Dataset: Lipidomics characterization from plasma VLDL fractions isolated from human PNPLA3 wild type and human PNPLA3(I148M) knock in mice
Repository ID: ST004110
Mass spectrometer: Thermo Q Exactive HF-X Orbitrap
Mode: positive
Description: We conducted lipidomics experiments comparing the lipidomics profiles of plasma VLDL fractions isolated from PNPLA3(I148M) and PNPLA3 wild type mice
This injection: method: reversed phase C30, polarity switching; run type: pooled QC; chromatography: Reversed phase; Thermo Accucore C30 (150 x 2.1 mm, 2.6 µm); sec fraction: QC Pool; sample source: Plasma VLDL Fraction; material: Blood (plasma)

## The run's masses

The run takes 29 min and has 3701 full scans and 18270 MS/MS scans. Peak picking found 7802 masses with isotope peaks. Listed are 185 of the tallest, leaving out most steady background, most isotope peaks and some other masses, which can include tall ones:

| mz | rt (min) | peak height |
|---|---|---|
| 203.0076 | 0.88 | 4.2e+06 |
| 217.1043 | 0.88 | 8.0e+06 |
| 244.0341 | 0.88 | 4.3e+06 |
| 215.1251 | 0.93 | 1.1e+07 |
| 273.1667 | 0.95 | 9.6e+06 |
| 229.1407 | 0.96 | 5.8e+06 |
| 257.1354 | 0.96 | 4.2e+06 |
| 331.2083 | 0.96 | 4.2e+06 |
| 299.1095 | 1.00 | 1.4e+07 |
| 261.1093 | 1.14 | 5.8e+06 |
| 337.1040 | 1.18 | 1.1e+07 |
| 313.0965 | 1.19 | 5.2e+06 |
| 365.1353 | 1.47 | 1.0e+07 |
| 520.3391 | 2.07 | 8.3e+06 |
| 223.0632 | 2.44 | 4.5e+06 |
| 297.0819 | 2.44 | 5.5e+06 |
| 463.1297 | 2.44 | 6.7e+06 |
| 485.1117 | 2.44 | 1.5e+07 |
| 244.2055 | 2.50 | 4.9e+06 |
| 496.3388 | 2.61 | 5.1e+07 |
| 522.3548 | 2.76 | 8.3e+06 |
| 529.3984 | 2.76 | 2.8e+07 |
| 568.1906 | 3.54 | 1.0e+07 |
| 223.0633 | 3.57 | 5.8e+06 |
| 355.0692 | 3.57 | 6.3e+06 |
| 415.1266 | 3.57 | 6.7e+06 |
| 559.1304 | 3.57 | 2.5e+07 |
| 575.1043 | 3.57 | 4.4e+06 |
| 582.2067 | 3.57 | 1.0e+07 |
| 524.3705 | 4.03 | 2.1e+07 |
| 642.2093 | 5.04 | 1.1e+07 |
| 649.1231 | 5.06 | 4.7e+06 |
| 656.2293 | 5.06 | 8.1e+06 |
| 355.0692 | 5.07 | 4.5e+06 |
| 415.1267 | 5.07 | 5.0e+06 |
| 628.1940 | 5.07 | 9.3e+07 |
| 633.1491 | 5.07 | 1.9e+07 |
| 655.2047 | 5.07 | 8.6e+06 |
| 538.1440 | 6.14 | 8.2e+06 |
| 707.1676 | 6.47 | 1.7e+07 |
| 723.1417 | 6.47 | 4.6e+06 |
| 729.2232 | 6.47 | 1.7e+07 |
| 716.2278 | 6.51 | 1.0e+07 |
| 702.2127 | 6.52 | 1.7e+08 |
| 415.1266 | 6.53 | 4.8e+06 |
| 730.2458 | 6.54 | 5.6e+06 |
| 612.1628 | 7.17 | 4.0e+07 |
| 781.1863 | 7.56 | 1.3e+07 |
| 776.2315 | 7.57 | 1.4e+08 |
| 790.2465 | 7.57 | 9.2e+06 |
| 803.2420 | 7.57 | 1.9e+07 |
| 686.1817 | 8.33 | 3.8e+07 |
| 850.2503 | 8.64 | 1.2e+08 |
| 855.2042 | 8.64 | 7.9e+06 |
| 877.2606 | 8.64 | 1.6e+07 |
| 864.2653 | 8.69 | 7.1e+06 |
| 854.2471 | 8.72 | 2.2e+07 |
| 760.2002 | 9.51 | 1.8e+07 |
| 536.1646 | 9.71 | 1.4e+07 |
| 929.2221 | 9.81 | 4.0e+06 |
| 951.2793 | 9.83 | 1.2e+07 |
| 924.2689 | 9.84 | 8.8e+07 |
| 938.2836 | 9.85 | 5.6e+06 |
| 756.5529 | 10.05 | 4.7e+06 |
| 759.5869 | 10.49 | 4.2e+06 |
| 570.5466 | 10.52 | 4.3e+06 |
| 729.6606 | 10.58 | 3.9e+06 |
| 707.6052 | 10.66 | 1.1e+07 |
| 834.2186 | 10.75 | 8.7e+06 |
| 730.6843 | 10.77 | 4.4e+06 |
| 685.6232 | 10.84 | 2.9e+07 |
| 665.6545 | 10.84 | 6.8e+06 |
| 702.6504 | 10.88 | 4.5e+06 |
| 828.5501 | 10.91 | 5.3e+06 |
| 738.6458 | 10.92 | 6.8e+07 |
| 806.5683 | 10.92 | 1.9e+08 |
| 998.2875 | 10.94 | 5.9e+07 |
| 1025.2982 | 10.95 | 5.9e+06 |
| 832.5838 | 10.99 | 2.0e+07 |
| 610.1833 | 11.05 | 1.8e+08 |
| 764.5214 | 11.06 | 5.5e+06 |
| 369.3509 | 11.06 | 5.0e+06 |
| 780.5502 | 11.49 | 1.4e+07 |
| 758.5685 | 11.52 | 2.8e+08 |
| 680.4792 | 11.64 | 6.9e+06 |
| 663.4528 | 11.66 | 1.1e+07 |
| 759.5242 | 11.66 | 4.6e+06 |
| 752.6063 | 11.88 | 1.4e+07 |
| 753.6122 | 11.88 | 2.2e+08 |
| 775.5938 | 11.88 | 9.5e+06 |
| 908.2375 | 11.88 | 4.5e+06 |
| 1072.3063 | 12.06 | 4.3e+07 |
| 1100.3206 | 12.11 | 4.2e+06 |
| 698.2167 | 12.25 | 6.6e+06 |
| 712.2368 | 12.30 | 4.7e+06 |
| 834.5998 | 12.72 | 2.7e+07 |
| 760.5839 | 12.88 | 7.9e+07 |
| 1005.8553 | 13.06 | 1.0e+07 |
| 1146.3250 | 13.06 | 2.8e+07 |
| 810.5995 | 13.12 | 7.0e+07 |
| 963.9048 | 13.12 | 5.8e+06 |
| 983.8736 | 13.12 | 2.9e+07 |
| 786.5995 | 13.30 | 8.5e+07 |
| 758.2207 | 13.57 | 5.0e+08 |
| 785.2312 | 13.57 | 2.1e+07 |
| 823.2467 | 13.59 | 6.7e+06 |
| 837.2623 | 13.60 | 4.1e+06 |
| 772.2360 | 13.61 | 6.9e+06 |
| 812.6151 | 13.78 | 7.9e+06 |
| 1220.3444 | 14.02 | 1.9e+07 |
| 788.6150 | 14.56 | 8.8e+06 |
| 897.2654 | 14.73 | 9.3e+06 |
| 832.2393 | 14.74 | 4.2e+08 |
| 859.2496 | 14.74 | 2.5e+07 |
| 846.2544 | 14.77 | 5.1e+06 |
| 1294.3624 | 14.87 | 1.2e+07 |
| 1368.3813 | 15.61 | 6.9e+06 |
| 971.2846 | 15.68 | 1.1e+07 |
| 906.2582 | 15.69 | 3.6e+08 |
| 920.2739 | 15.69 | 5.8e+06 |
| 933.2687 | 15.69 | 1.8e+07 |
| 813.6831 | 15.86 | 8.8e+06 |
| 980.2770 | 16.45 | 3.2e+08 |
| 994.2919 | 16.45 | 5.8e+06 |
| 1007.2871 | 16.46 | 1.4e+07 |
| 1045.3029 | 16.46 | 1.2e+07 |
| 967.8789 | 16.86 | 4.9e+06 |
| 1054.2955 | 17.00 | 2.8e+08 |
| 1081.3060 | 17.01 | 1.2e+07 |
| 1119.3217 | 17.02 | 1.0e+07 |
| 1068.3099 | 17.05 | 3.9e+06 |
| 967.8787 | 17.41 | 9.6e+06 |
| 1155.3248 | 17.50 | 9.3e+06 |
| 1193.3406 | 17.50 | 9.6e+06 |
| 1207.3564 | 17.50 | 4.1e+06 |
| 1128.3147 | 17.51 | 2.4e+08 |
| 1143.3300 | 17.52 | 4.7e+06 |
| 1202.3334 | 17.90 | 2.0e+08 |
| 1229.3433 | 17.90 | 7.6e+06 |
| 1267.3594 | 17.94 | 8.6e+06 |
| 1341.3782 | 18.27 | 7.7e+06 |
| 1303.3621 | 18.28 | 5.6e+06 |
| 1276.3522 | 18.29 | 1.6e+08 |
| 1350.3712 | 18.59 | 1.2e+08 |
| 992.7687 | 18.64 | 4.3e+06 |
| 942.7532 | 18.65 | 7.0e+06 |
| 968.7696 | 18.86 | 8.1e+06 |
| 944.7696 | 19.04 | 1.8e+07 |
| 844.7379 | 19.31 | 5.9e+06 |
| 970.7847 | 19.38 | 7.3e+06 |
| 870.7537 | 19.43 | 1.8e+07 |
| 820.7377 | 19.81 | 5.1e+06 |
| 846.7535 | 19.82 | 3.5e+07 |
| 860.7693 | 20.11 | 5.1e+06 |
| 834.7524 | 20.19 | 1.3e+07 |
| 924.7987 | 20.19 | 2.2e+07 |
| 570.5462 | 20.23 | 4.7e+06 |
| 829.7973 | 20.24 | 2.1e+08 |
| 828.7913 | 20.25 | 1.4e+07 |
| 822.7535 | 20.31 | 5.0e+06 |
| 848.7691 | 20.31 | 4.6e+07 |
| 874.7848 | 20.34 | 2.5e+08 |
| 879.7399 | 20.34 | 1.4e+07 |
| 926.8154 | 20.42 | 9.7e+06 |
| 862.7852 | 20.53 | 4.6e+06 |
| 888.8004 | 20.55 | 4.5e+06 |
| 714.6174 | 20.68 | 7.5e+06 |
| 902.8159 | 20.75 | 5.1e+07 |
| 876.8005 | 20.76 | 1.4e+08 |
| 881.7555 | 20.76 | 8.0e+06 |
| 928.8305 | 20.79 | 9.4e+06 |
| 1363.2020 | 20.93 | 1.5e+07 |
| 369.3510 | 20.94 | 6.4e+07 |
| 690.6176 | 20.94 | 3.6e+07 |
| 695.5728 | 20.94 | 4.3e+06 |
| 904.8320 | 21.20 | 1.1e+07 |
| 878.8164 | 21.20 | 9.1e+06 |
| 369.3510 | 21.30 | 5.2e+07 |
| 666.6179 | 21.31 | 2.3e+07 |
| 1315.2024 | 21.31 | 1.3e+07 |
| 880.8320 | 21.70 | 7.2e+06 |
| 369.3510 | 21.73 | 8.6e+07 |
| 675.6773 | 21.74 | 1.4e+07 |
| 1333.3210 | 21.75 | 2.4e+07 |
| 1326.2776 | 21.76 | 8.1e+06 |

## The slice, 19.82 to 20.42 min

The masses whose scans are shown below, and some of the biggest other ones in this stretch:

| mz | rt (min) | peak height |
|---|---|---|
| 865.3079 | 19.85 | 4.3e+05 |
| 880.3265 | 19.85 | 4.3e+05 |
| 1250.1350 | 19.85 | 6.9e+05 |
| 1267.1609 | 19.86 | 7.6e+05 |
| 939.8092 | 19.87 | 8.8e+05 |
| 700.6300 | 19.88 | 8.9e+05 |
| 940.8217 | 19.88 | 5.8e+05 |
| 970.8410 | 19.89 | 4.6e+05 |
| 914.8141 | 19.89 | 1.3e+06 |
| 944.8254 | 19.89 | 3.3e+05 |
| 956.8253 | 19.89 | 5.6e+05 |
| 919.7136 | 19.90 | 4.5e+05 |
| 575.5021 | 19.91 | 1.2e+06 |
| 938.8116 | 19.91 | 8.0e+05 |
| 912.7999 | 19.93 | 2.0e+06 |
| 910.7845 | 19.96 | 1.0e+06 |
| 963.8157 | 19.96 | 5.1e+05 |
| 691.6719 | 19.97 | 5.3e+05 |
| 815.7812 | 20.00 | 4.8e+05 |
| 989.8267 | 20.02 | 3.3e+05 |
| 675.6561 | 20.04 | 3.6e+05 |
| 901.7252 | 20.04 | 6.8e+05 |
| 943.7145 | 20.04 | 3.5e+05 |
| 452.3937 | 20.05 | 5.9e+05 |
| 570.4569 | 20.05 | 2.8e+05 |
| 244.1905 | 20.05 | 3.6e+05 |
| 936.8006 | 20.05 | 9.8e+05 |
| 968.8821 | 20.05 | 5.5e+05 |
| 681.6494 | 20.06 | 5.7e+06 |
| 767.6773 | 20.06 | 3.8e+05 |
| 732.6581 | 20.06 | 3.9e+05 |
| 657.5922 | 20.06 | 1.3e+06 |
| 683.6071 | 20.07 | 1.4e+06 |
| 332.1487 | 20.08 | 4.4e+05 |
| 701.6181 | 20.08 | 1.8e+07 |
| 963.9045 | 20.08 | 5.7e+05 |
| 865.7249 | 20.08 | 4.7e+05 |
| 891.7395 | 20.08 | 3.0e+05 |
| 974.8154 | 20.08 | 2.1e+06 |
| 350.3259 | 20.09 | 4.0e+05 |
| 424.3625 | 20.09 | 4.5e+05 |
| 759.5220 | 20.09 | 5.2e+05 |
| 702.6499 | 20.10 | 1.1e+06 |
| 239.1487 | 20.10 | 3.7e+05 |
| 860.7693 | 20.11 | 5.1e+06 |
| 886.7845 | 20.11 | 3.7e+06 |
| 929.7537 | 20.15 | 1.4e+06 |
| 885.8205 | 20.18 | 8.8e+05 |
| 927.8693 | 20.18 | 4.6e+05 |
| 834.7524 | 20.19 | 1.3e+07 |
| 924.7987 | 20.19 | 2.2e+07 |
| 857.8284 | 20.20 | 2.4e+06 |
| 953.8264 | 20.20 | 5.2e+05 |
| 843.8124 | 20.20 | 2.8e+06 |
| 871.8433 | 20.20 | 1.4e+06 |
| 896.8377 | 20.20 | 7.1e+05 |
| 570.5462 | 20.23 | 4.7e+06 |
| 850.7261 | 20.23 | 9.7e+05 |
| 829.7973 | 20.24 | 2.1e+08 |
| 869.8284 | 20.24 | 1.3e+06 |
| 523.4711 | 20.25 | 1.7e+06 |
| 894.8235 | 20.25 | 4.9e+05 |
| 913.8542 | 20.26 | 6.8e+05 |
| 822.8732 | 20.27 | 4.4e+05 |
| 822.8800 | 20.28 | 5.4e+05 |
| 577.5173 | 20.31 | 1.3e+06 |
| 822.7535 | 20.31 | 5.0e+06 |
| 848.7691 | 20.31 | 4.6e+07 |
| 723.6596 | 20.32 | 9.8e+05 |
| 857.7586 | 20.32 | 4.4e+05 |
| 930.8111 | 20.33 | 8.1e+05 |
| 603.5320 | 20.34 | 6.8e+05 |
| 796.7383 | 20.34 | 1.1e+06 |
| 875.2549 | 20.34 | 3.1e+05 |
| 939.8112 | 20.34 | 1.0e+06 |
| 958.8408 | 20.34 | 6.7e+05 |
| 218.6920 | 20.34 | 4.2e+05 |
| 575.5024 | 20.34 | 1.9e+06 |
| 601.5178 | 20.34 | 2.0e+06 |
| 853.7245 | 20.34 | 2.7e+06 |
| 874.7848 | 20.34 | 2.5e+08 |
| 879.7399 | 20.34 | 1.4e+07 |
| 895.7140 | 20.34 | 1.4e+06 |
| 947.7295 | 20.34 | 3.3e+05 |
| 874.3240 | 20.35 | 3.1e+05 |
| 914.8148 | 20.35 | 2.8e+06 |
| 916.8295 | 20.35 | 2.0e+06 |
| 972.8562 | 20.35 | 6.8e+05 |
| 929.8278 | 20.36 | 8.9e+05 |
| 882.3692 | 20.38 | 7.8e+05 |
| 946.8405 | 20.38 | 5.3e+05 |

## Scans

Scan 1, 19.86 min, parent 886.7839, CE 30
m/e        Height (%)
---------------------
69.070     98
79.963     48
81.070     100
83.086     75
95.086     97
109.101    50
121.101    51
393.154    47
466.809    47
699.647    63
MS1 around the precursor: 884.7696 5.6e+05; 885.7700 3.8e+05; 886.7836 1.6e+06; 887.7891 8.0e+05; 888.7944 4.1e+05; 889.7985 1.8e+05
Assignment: C56H104NO6+; most likely C56H100O6 as [M+NH4]+. No structure assigned. Likely class: Glycerolipids.
Assigned peaks:
69.070 C5H9+
81.070 C6H9+
83.086 C6H11+
95.086 C7H11+
109.101 C8H13+
121.101 C9H13+

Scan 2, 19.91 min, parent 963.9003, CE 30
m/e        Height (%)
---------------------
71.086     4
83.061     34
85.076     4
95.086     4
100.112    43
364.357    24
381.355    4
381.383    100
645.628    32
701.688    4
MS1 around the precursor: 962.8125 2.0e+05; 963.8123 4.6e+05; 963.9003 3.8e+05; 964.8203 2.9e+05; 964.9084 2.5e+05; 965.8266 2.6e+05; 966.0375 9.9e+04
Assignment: Low-mass fragments fit 100.112 C6H14N+, 83.061 C4H7N2+. The spectrum may be mixed.

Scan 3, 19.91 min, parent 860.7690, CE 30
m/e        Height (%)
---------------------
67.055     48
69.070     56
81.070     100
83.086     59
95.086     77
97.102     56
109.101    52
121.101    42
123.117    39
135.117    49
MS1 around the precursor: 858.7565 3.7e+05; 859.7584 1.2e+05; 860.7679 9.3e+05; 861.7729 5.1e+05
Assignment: Lipid: TG 51:3 (C54H98O6, [M+NH4]+).
Assigned peaks:
67.055 C5H7+
69.070 C5H9+
81.070 C6H9+
83.086 C6H11+
95.086 C7H11+
97.102 C7H13+
109.101 C8H13+
121.101 C9H13+
123.117 C9H15+
135.117 C10H15+

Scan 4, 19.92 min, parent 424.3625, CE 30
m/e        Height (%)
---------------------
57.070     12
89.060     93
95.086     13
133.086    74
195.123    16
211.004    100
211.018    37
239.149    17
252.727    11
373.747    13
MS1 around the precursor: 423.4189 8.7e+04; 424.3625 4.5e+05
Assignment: The ion is C22H50NO6+. Likely class: Organooxygen compounds.
Assigned peaks:
57.070 C4H9+
95.086 C7H11+
195.123 C8H19O5+
239.149 C10H23O6+

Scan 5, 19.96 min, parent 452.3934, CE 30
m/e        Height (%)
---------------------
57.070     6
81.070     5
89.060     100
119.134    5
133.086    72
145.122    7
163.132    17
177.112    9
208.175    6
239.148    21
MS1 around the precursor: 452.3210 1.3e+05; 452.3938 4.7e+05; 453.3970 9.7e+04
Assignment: [M+NH4]+ of C24H50O6; a weak lead is CCCCCCCCCCCCCCOCCOCCOCCOCCOCCO or something close to it. Likely class: Organooxygen compounds.
Chance of each structure for C24H50O6 [M+NH4]+:
CCCCCCCCCCCCCCOCCOCCOCCOCCOCCO (42%)
none of these (58%)
Assigned peaks:
57.070 C4H9+
81.070 C6H9+
145.122 C8H17O2+
163.132 C8H19O3+

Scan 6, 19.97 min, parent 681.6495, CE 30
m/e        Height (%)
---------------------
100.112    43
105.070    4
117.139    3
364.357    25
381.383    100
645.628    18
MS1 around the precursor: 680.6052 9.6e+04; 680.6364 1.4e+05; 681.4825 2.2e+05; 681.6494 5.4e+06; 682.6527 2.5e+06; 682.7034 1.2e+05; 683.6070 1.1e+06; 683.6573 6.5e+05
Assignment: The ion is C42H85N2O4+.

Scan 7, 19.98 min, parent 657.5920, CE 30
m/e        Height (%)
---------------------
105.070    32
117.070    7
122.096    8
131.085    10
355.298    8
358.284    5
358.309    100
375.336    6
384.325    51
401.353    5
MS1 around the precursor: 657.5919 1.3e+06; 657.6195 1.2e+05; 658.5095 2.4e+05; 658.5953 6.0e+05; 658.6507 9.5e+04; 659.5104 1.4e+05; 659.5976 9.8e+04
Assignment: Best ion formula, uncertain: C42H77N2O3+.

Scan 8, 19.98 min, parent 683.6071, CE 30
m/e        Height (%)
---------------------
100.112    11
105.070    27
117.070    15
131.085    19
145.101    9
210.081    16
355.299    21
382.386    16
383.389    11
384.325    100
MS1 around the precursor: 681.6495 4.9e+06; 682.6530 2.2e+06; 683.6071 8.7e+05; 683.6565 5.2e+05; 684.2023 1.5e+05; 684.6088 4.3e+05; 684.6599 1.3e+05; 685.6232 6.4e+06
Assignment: Low-mass fragments fit 145.101 C11H13+, 131.085 C10H11+, 117.070 C9H9+, 105.070 C8H9+, 100.112 C6H14N+.

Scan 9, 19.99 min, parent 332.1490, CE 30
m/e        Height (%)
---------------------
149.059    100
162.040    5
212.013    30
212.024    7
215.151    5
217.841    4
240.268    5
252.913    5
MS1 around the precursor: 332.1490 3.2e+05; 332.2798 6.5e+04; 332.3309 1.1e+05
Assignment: Best ion formula, uncertain: C18H22NO5+.
Assigned peaks:
149.059 C9H9O2+
162.040 C5H8NO5+

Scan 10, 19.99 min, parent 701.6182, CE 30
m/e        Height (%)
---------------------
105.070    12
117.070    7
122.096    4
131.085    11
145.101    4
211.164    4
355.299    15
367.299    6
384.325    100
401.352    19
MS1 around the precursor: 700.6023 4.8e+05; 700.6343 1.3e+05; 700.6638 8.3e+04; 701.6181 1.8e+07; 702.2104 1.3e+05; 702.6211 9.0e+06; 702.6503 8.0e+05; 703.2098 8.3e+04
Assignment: Best ion formula, uncertain: C44H81N2O4+. Likely class: Fatty Acyls.
Chance of each structure for C44H80N2O4 [M+H]+:
CCCCCCC(O)CCCCCCCCCCC(=O)NCc1cccc(CNC(=O)CCCCCCCCCCC(O)CCCCCC)c1 (51%)
none of these (49%)
Assigned peaks:
105.070 C8H9+
117.070 C9H9+
131.085 C10H11+
145.101 C11H13+
367.299 C26H39O+

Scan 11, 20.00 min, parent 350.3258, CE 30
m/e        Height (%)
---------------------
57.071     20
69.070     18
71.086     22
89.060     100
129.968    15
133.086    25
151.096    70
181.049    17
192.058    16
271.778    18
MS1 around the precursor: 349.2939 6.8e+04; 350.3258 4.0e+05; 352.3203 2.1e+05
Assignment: [M+NH4]+ of C19H40O4; a weak lead is 2-[2-(2-tridecoxyethoxy)ethoxy]ethanol, CCCCCCCCCCCCCOCCOCCOCCO or something close to it. Likely class: Organooxygen compounds.
Chance of each structure for C19H40O4 [M+NH4]+:
2-[2-(2-tridecoxyethoxy)ethoxy]ethanol, CCCCCCCCCCCCCOCCOCCOCCO (33%)
2-[2-[2-(11-methyldodecoxy)ethoxy]ethoxy]ethanol, CC(C)CCCCCCCCCCOCCOCCOCCO (7%)
none of these (60%)
Assigned peaks:
57.071 C4H9+
69.070 C5H9+
71.086 C5H11+
151.096 C6H15O4+

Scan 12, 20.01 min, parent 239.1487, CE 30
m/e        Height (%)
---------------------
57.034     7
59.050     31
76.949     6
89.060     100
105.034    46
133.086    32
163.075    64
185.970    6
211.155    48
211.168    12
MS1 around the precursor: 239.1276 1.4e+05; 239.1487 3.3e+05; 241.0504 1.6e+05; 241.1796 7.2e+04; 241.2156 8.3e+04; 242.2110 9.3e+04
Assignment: Likely pentaethylene glycol, OCCOCCOCCOCCOCCO (C10H22O6, [M+H]+).
Chance of each structure for C10H22O6 [M+H]+:
pentaethylene glycol, OCCOCCOCCOCCOCCO (74%)
none of these (26%)
Assigned peaks:
57.034 C3H5O+
59.050 C3H7O+
89.060 C4H9O2+
105.034 C7H5O+
133.086 C6H13O3+

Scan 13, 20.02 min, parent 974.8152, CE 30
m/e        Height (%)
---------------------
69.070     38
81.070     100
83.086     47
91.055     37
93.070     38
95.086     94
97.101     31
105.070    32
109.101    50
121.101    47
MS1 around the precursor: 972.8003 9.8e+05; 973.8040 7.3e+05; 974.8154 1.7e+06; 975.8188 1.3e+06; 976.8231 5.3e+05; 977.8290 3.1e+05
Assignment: Best ion formula, uncertain: C63H108NO6+.
Assigned peaks:
69.070 C5H9+
81.070 C6H9+
83.086 C6H11+
91.055 C7H7+
93.070 C7H9+
95.086 C7H11+
97.101 C7H13+
105.070 C8H9+
109.101 C8H13+
121.101 C9H13+

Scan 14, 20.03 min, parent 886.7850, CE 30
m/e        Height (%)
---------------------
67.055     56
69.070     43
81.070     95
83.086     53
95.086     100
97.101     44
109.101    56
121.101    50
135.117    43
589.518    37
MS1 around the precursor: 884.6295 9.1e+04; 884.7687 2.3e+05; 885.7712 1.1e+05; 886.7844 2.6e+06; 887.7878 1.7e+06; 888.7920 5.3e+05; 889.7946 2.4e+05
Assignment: triacylglycerol; TG 53:4; C56H100O6; [M+NH4]+.
Assigned peaks:
67.055 C5H7+
69.070 C5H9+
81.070 C6H9+
83.086 C6H11+
95.086 C7H11+
97.101 C7H13+
109.101 C8H13+
121.101 C9H13+
135.117 C10H15+

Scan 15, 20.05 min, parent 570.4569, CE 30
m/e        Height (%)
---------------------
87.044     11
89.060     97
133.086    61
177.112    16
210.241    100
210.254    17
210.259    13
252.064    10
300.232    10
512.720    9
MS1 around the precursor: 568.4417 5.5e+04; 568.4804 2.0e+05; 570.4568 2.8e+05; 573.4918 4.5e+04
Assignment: C29H64NO9+; most likely C29H60O9 as [M+NH4]+. No structure assigned. Likely class: Organooxygen compounds. A better scan would help confirm this.
Chance of each structure for C29H60O9 [M+NH4]+:
CCCCCCCCCCCC(C)OCCOCCOCCOCCOCCOCCOCCOCCO (23%)
CCCCCCCCCCCCCOCCOCCOCCOCCOCCOCCOCCOCCO (13%)
CCCCCCCCCCC(CC)OCCOCCOCCOCCOCCOCCOCCOCCO (in silico) (3%)
CCCCCCC(CCCCCC)OCCOCCOCCOCCOCCOCCOCCOCCO (in silico) (3%)
none of these (58%)
Assigned peaks:
87.044 C4H7O2+
89.060 C4H9O2+
133.086 C6H13O3+
177.112 C8H17O4+
300.232 C20H30NO+

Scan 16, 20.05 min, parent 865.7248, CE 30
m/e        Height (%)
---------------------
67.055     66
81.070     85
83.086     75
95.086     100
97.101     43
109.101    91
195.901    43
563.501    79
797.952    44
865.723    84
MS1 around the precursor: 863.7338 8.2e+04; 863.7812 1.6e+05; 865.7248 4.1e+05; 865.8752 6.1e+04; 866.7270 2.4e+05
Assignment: Comes out with scan 3, and together they fit one molecule, C54H98O6, as [M+NH4]+ there and [M+Na]+ here. So this ion is probably C54H98NaO6+.
Assigned peaks:
67.055 C5H7+
81.070 C6H9+
83.086 C6H11+
95.086 C7H11+
97.101 C7H13+
109.101 C8H13+
563.501 C34H68NaO4+
865.723 C54H98NaO6+ (precursor)

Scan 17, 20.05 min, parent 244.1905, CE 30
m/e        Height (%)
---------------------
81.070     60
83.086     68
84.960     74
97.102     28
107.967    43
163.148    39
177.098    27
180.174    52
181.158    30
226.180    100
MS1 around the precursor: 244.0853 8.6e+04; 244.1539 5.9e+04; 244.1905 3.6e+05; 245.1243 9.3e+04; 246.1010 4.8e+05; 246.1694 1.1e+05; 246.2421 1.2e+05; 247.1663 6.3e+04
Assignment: [M+H]+ of C13H25NO3; a weak lead is N-Undecanoylglycine, CCCCCCCCCCC(=O)NCC(=O)O or something close to it.
Assigned peaks:
81.070 C6H9+
83.086 C6H11+
97.102 C7H13+
163.148 C12H19+
180.174 C12H22N+
181.158 C12H21O+
226.180 C13H24NO2+

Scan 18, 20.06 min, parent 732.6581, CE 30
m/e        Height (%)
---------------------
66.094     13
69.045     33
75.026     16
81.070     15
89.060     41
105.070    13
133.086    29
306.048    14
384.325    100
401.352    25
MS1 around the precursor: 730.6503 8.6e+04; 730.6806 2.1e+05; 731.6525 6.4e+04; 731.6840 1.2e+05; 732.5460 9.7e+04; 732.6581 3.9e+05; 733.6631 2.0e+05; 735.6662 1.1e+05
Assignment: Low-mass fragments fit 133.086 C6H13O3+, 105.070 C8H9+, 89.060 C4H9O2+, 81.070 C6H9+, 69.045 C3H5N2+.

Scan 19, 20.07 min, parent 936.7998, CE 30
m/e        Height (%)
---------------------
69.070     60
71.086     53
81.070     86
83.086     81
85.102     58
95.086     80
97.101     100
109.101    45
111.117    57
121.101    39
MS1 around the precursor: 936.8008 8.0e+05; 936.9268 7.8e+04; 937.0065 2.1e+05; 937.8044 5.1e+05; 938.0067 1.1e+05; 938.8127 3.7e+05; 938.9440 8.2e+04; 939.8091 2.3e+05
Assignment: Best ion formula, uncertain: C60H106NO6+.
Assigned peaks:
69.070 C5H9+
71.086 C5H11+
81.070 C6H9+
83.086 C6H11+
85.102 C6H13+
95.086 C7H11+
97.101 C7H13+
109.101 C8H13+
111.117 C8H15+
121.101 C9H13+

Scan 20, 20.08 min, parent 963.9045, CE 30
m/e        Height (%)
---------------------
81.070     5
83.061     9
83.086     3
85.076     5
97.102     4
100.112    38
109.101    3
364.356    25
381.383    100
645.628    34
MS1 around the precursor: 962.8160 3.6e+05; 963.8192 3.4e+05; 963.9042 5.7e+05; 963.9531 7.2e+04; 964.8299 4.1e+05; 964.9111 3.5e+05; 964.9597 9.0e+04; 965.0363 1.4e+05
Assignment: Low-mass fragments fit 100.112 C6H14N+, 85.076 C4H9N2+, 83.061 C4H7N2+, 81.070 C6H9+.

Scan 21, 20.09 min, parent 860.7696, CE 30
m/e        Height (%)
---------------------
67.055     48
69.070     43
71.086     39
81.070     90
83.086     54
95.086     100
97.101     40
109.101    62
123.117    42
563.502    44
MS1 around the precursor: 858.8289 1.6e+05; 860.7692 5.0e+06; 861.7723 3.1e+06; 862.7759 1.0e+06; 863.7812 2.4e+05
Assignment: C54H102NO6+; most likely C54H98O6 as [M+NH4]+. No structure assigned.
Assigned peaks:
67.055 C5H7+
69.070 C5H9+
71.086 C5H11+
81.070 C6H9+
83.086 C6H11+
95.086 C7H11+
97.101 C7H13+
109.101 C8H13+
123.117 C9H15+
563.502 C36H67O4+

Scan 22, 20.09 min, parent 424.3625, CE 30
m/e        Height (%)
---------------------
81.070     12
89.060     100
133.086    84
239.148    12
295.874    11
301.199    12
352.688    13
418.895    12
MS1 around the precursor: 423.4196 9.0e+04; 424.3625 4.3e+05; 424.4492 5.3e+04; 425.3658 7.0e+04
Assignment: Likely Laureth-5, CCCCCCCCCCCCOCCOCCOCCOCCOCCO or a close isomer (C22H46O6, [M+NH4]+). Likely class: Organooxygen compounds.
Chance of each structure for C22H46O6 [M+NH4]+:
Laureth-5, CCCCCCCCCCCCOCCOCCOCCOCCOCCO (34%)
CCCCCCCCCCC(C)OCCOCCOCCOCCOCCO (6%)
none of these (60%)
Assigned peaks:
81.070 C6H9+
239.148 C10H23O6+

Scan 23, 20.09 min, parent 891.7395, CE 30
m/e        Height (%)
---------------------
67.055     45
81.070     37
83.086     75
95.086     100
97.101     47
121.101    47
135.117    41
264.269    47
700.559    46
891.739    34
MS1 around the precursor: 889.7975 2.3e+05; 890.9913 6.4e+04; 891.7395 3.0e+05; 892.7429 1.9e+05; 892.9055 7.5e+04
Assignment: Elutes with scan 14, and together they fit one molecule, C56H100O6, as [M+NH4]+ there and [M+Na]+ here. The ion is then C56H100NaO6+.

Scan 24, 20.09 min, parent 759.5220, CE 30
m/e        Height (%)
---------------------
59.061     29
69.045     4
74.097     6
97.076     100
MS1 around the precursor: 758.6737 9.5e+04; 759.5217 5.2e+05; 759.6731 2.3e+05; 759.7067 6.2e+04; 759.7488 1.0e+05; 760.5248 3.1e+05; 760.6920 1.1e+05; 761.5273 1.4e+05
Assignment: Low-mass fragments fit 97.076 C5H9N2+, 74.097 C4H12N+.

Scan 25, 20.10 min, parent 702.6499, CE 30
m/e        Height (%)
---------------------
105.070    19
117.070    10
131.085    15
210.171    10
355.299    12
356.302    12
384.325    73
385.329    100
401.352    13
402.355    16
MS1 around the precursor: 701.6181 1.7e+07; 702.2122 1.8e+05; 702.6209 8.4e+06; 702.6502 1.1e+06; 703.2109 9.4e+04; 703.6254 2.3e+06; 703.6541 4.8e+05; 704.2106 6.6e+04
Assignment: Low-mass fragments fit 131.085 C10H11+, 117.070 C9H9+, 105.070 C8H9+. The spectrum may be mixed.

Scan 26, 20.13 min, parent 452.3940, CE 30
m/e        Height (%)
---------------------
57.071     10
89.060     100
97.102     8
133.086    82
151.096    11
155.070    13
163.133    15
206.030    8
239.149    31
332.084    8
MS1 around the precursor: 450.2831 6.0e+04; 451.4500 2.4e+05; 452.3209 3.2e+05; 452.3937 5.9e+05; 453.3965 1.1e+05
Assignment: [M+NH4]+ of C24H50O6; a weak lead is CCCCCCCCCCCCCCOCCOCCOCCOCCOCCO or something close to it. Likely class: Organooxygen compounds.
Chance of each structure for C24H50O6 [M+NH4]+:
CCCCCCCCCCCCCCOCCOCCOCCOCCOCCO (42%)
none of these (58%)
Assigned peaks:
57.071 C4H9+
97.102 C7H13+
151.096 C6H15O4+
155.070 C8H11O3+
163.133 C8H19O3+
239.149 C10H23O6+

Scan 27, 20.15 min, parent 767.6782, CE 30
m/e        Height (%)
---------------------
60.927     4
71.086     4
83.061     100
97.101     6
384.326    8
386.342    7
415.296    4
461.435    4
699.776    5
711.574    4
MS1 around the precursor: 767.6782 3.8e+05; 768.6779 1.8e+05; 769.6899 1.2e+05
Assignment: Low-mass fragments fit 97.101 C7H13+, 83.061 C4H7N2+.

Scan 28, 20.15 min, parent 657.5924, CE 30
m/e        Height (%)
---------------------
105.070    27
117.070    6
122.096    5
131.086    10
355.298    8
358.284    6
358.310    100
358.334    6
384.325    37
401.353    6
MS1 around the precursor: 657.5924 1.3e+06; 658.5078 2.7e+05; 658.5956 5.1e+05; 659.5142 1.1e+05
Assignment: Best ion formula, uncertain: C42H77N2O3+.

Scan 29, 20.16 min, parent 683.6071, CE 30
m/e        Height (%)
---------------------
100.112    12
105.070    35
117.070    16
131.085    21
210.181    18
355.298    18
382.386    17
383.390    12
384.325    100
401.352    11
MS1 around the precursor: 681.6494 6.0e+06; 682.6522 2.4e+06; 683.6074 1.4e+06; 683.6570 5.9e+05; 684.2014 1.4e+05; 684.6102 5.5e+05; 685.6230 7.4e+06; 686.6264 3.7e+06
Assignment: Low-mass fragments fit 131.085 C10H11+, 117.070 C9H9+, 105.070 C8H9+, 100.112 C6H14N+.

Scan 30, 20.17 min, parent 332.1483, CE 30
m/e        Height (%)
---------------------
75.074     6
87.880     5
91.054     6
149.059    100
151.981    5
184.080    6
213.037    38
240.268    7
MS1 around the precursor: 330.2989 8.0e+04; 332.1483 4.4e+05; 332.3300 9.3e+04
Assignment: Best ion formula, uncertain: C18H22NO5+. A better scan would help confirm this.
Assigned peaks:
91.054 C7H7+
149.059 C9H9O2+

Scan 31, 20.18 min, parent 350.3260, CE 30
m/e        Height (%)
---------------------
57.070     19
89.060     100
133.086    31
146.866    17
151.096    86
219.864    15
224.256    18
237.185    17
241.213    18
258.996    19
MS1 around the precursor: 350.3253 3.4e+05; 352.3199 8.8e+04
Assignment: C19H44NO4+; most likely C19H40O4 as [M+NH4]+. No structure assigned.
Chance of each structure for C19H40O4 [M+NH4]+:
2-[2-(2-tridecoxyethoxy)ethoxy]ethanol, CCCCCCCCCCCCCOCCOCCOCCO (46%)
1-[2-[2-(2-hexoxyethoxy)ethoxy]ethoxy]heptane, CCCCCCCOCCOCCOCCOCCCCCC (3%)
none of these (51%)
Assigned peaks:
57.070 C4H9+
151.096 C6H15O4+

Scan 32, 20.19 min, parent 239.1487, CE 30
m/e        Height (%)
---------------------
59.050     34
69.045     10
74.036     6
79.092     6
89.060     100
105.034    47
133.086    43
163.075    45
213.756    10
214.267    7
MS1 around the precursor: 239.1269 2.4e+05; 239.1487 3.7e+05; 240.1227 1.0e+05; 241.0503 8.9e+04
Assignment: [M+H]+ of C10H22O6; a weak lead is pentaethylene glycol, OCCOCCOCCOCCOCCO or something close to it.
Chance of each structure for C10H22O6 [M+H]+:
pentaethylene glycol, OCCOCCOCCOCCOCCO (26%)
none of these (74%)
Assigned peaks:
59.050 C3H7O+
89.060 C4H9O2+
105.034 C7H5O+
133.086 C6H13O3+

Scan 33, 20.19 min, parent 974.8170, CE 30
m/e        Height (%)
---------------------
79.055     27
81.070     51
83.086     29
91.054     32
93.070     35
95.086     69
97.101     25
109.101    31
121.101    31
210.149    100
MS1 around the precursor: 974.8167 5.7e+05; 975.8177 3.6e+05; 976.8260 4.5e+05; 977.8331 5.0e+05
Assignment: The ion is C63H108NO6+.
Assigned peaks:
79.055 C6H7+
81.070 C6H9+
83.086 C6H11+
91.054 C7H7+
93.070 C7H9+
95.086 C7H11+
97.101 C7H13+
109.101 C8H13+
121.101 C9H13+
210.149 C12H20NO2+

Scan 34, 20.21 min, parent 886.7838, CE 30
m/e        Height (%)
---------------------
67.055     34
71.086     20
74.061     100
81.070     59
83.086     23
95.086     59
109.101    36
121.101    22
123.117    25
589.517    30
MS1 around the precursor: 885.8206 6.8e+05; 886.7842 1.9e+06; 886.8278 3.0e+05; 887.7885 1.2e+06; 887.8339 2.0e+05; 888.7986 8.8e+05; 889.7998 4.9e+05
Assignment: The ion is C56H104NO6+. Likely class: Glycerolipids.
Assigned peaks:
67.055 C5H7+
71.086 C5H11+
81.070 C6H9+
83.086 C6H11+
95.086 C7H11+
109.101 C8H13+
121.101 C9H13+
123.117 C9H15+

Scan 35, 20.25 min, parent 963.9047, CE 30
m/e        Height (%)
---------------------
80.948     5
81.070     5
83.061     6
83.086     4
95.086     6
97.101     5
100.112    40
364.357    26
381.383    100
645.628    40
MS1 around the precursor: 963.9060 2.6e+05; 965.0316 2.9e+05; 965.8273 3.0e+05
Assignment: Low-mass fragments fit 100.112 C6H14N+, 95.086 C7H11+, 83.061 C4H7N2+.

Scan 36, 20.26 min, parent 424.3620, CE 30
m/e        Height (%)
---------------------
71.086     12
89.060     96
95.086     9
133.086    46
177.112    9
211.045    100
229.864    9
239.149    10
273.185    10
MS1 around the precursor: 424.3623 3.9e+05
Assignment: Best ion formula, uncertain: C22H50NO6+. A better scan would help confirm this.
Assigned peaks:
71.086 C5H11+
95.086 C7H11+
239.149 C10H23O6+

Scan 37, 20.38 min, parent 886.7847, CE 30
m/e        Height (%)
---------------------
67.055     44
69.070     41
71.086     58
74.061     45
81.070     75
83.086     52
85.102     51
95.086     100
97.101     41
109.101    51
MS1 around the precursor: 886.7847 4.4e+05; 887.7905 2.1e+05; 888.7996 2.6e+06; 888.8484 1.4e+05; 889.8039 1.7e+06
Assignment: Best ion formula, uncertain: C56H104NO6+. Likely class: Glycerolipids.
Assigned peaks:
67.055 C5H7+
69.070 C5H9+
71.086 C5H11+
81.070 C6H9+
83.086 C6H11+
85.102 C6H13+
95.086 C7H11+
97.101 C7H13+
109.101 C8H13+

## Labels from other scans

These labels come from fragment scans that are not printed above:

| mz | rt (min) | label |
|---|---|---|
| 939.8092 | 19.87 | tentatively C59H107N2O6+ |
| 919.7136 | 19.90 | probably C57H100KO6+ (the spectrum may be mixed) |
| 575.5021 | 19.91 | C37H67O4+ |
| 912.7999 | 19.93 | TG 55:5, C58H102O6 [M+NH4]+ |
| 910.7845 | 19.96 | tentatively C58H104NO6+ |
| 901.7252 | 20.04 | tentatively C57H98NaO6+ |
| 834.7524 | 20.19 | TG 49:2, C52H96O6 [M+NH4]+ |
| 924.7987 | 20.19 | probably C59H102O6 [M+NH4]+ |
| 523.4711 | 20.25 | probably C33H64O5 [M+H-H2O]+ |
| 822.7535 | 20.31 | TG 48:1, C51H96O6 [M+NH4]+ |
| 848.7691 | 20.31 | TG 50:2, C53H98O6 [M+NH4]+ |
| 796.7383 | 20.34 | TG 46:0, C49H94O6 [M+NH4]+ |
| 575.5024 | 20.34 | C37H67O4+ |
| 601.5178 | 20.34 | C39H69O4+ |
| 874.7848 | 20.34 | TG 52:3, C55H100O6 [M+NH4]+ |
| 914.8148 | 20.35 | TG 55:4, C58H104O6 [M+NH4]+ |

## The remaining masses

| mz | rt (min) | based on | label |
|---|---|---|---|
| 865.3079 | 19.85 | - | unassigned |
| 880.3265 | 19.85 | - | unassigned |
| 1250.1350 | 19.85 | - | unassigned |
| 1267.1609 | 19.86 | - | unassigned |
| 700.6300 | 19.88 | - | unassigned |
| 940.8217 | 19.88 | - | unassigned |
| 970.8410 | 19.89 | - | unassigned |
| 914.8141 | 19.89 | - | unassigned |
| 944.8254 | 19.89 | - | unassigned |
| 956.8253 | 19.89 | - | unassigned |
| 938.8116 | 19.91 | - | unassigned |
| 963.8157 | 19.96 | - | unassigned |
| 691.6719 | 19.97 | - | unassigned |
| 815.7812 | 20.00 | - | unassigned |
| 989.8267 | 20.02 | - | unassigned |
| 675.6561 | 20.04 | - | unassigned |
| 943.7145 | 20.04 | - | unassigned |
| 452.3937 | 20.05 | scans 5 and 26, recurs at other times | tentatively CCCCCCCCCCCCCCOCCOCCOCCOCCOCCO or an isomer, C24H50O6 [M+NH4]+, usually a lab contaminant (perhaps background, or a peak's tail) |
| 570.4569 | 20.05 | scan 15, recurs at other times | probably C29H60O9 [M+NH4]+ (perhaps background, or a peak's tail) |
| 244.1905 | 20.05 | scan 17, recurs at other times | tentatively N-Undecanoylglycine or an isomer, C13H25NO3 [M+H]+ (perhaps background, or a peak's tail) |
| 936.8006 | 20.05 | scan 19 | tentatively C60H106NO6+ |
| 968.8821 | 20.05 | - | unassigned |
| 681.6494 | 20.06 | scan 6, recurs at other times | probably C42H85N2O4+ (perhaps background, or a peak's tail) |
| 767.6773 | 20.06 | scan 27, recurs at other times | unassigned (perhaps background, or a peak's tail) |
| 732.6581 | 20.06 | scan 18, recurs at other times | unassigned (perhaps background, or a peak's tail) |
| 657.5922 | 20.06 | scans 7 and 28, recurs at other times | tentatively C42H77N2O3+ (perhaps background, or a peak's tail) |
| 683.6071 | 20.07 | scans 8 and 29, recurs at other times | unassigned (perhaps background, or a peak's tail) |
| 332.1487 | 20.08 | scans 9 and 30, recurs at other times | tentatively C18H22NO5+ (perhaps background, or a peak's tail) |
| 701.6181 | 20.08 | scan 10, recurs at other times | tentatively C44H81N2O4+ (perhaps background, or a peak's tail) |
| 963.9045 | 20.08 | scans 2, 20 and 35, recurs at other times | unassigned (perhaps background, or a peak's tail) |
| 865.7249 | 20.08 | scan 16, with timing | probably [M+Na]+ of the molecule that gives 860.7693 (TG 51:3) |
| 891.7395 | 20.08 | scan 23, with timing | probably [M+Na]+ of the molecule that gives 886.7845 (TG 53:4) |
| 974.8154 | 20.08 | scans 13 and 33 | tentatively C63H108NO6+ |
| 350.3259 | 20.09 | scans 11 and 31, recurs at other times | tentatively 2-[2-(2-tridecoxyethoxy)ethoxy]ethanol or an isomer, C19H40O4 [M+NH4]+, usually a lab contaminant (perhaps background, or a peak's tail) |
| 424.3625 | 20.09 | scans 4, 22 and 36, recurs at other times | likely Laureth-5 or an isomer, C22H46O6 [M+NH4]+, usually a lab contaminant (perhaps background, or a peak's tail) |
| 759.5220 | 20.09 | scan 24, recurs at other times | unassigned (perhaps background, or a peak's tail) |
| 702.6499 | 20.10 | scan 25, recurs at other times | unassigned (perhaps background, or a peak's tail) |
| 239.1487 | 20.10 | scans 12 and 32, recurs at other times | likely pentaethylene glycol, C10H22O6 [M+H]+, usually a lab contaminant (perhaps background, or a peak's tail) |
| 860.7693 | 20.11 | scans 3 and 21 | TG 51:3, C54H98O6 [M+NH4]+ |
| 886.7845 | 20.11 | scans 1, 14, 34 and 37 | TG 53:4, C56H100O6 [M+NH4]+ |
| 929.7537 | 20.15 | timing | probably [M+Na]+ of the molecule that gives 924.7987 (C59H102O6) |
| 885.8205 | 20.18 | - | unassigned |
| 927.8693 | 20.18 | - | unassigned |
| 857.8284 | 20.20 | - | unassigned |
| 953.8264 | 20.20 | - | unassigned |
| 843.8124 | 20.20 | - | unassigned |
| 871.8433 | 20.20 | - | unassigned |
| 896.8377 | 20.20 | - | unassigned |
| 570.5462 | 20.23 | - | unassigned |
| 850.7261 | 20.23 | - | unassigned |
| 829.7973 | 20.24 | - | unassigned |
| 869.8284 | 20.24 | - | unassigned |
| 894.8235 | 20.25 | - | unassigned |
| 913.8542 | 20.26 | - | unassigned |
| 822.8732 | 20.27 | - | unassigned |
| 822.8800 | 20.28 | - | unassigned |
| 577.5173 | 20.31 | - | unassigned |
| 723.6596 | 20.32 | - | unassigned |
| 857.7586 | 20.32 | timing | probably [M+H]+ of the molecule that gives 874.7848 (TG 52:3) |
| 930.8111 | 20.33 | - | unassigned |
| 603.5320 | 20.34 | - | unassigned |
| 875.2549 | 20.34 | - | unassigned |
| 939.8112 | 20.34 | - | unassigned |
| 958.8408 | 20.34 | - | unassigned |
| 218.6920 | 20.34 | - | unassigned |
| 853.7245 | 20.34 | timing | probably [M+Na]+ of the molecule that gives 848.7691 (TG 50:2) |
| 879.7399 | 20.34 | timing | probably [M+Na]+ of the molecule that gives 874.7848 (TG 52:3) |
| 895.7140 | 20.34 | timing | probably [M+K]+ of the molecule that gives 874.7848 (TG 52:3) |
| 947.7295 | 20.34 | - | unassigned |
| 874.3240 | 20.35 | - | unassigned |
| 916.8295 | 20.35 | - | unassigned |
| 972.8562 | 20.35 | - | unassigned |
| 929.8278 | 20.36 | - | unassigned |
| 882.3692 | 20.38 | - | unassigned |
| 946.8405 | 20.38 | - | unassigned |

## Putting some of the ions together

- At 20.11 min, 2 masses probably come from one molecule, TG 51:3 (C54H98O6): 860.7693 [M+NH4]+ and 865.7249 [M+Na]+.
- At 20.11 min, 2 masses probably come from one molecule, TG 53:4 (C56H100O6): 886.7845 [M+NH4]+ and 891.7395 [M+Na]+.
- At 20.19 min, 2 masses probably come from one molecule, C59H102O6: 924.7987 [M+NH4]+ and 929.7537 [M+Na]+.
- At 20.31 min, 2 masses probably come from one molecule, TG 50:2 (C53H98O6): 848.7691 [M+NH4]+ and 853.7245 [M+Na]+.
- At 20.34 min, 4 masses probably come from one molecule, TG 52:3 (C55H100O6): 874.7848 [M+NH4]+, 857.7586 [M+H]+, 879.7399 [M+Na]+ and 895.7140 [M+K]+.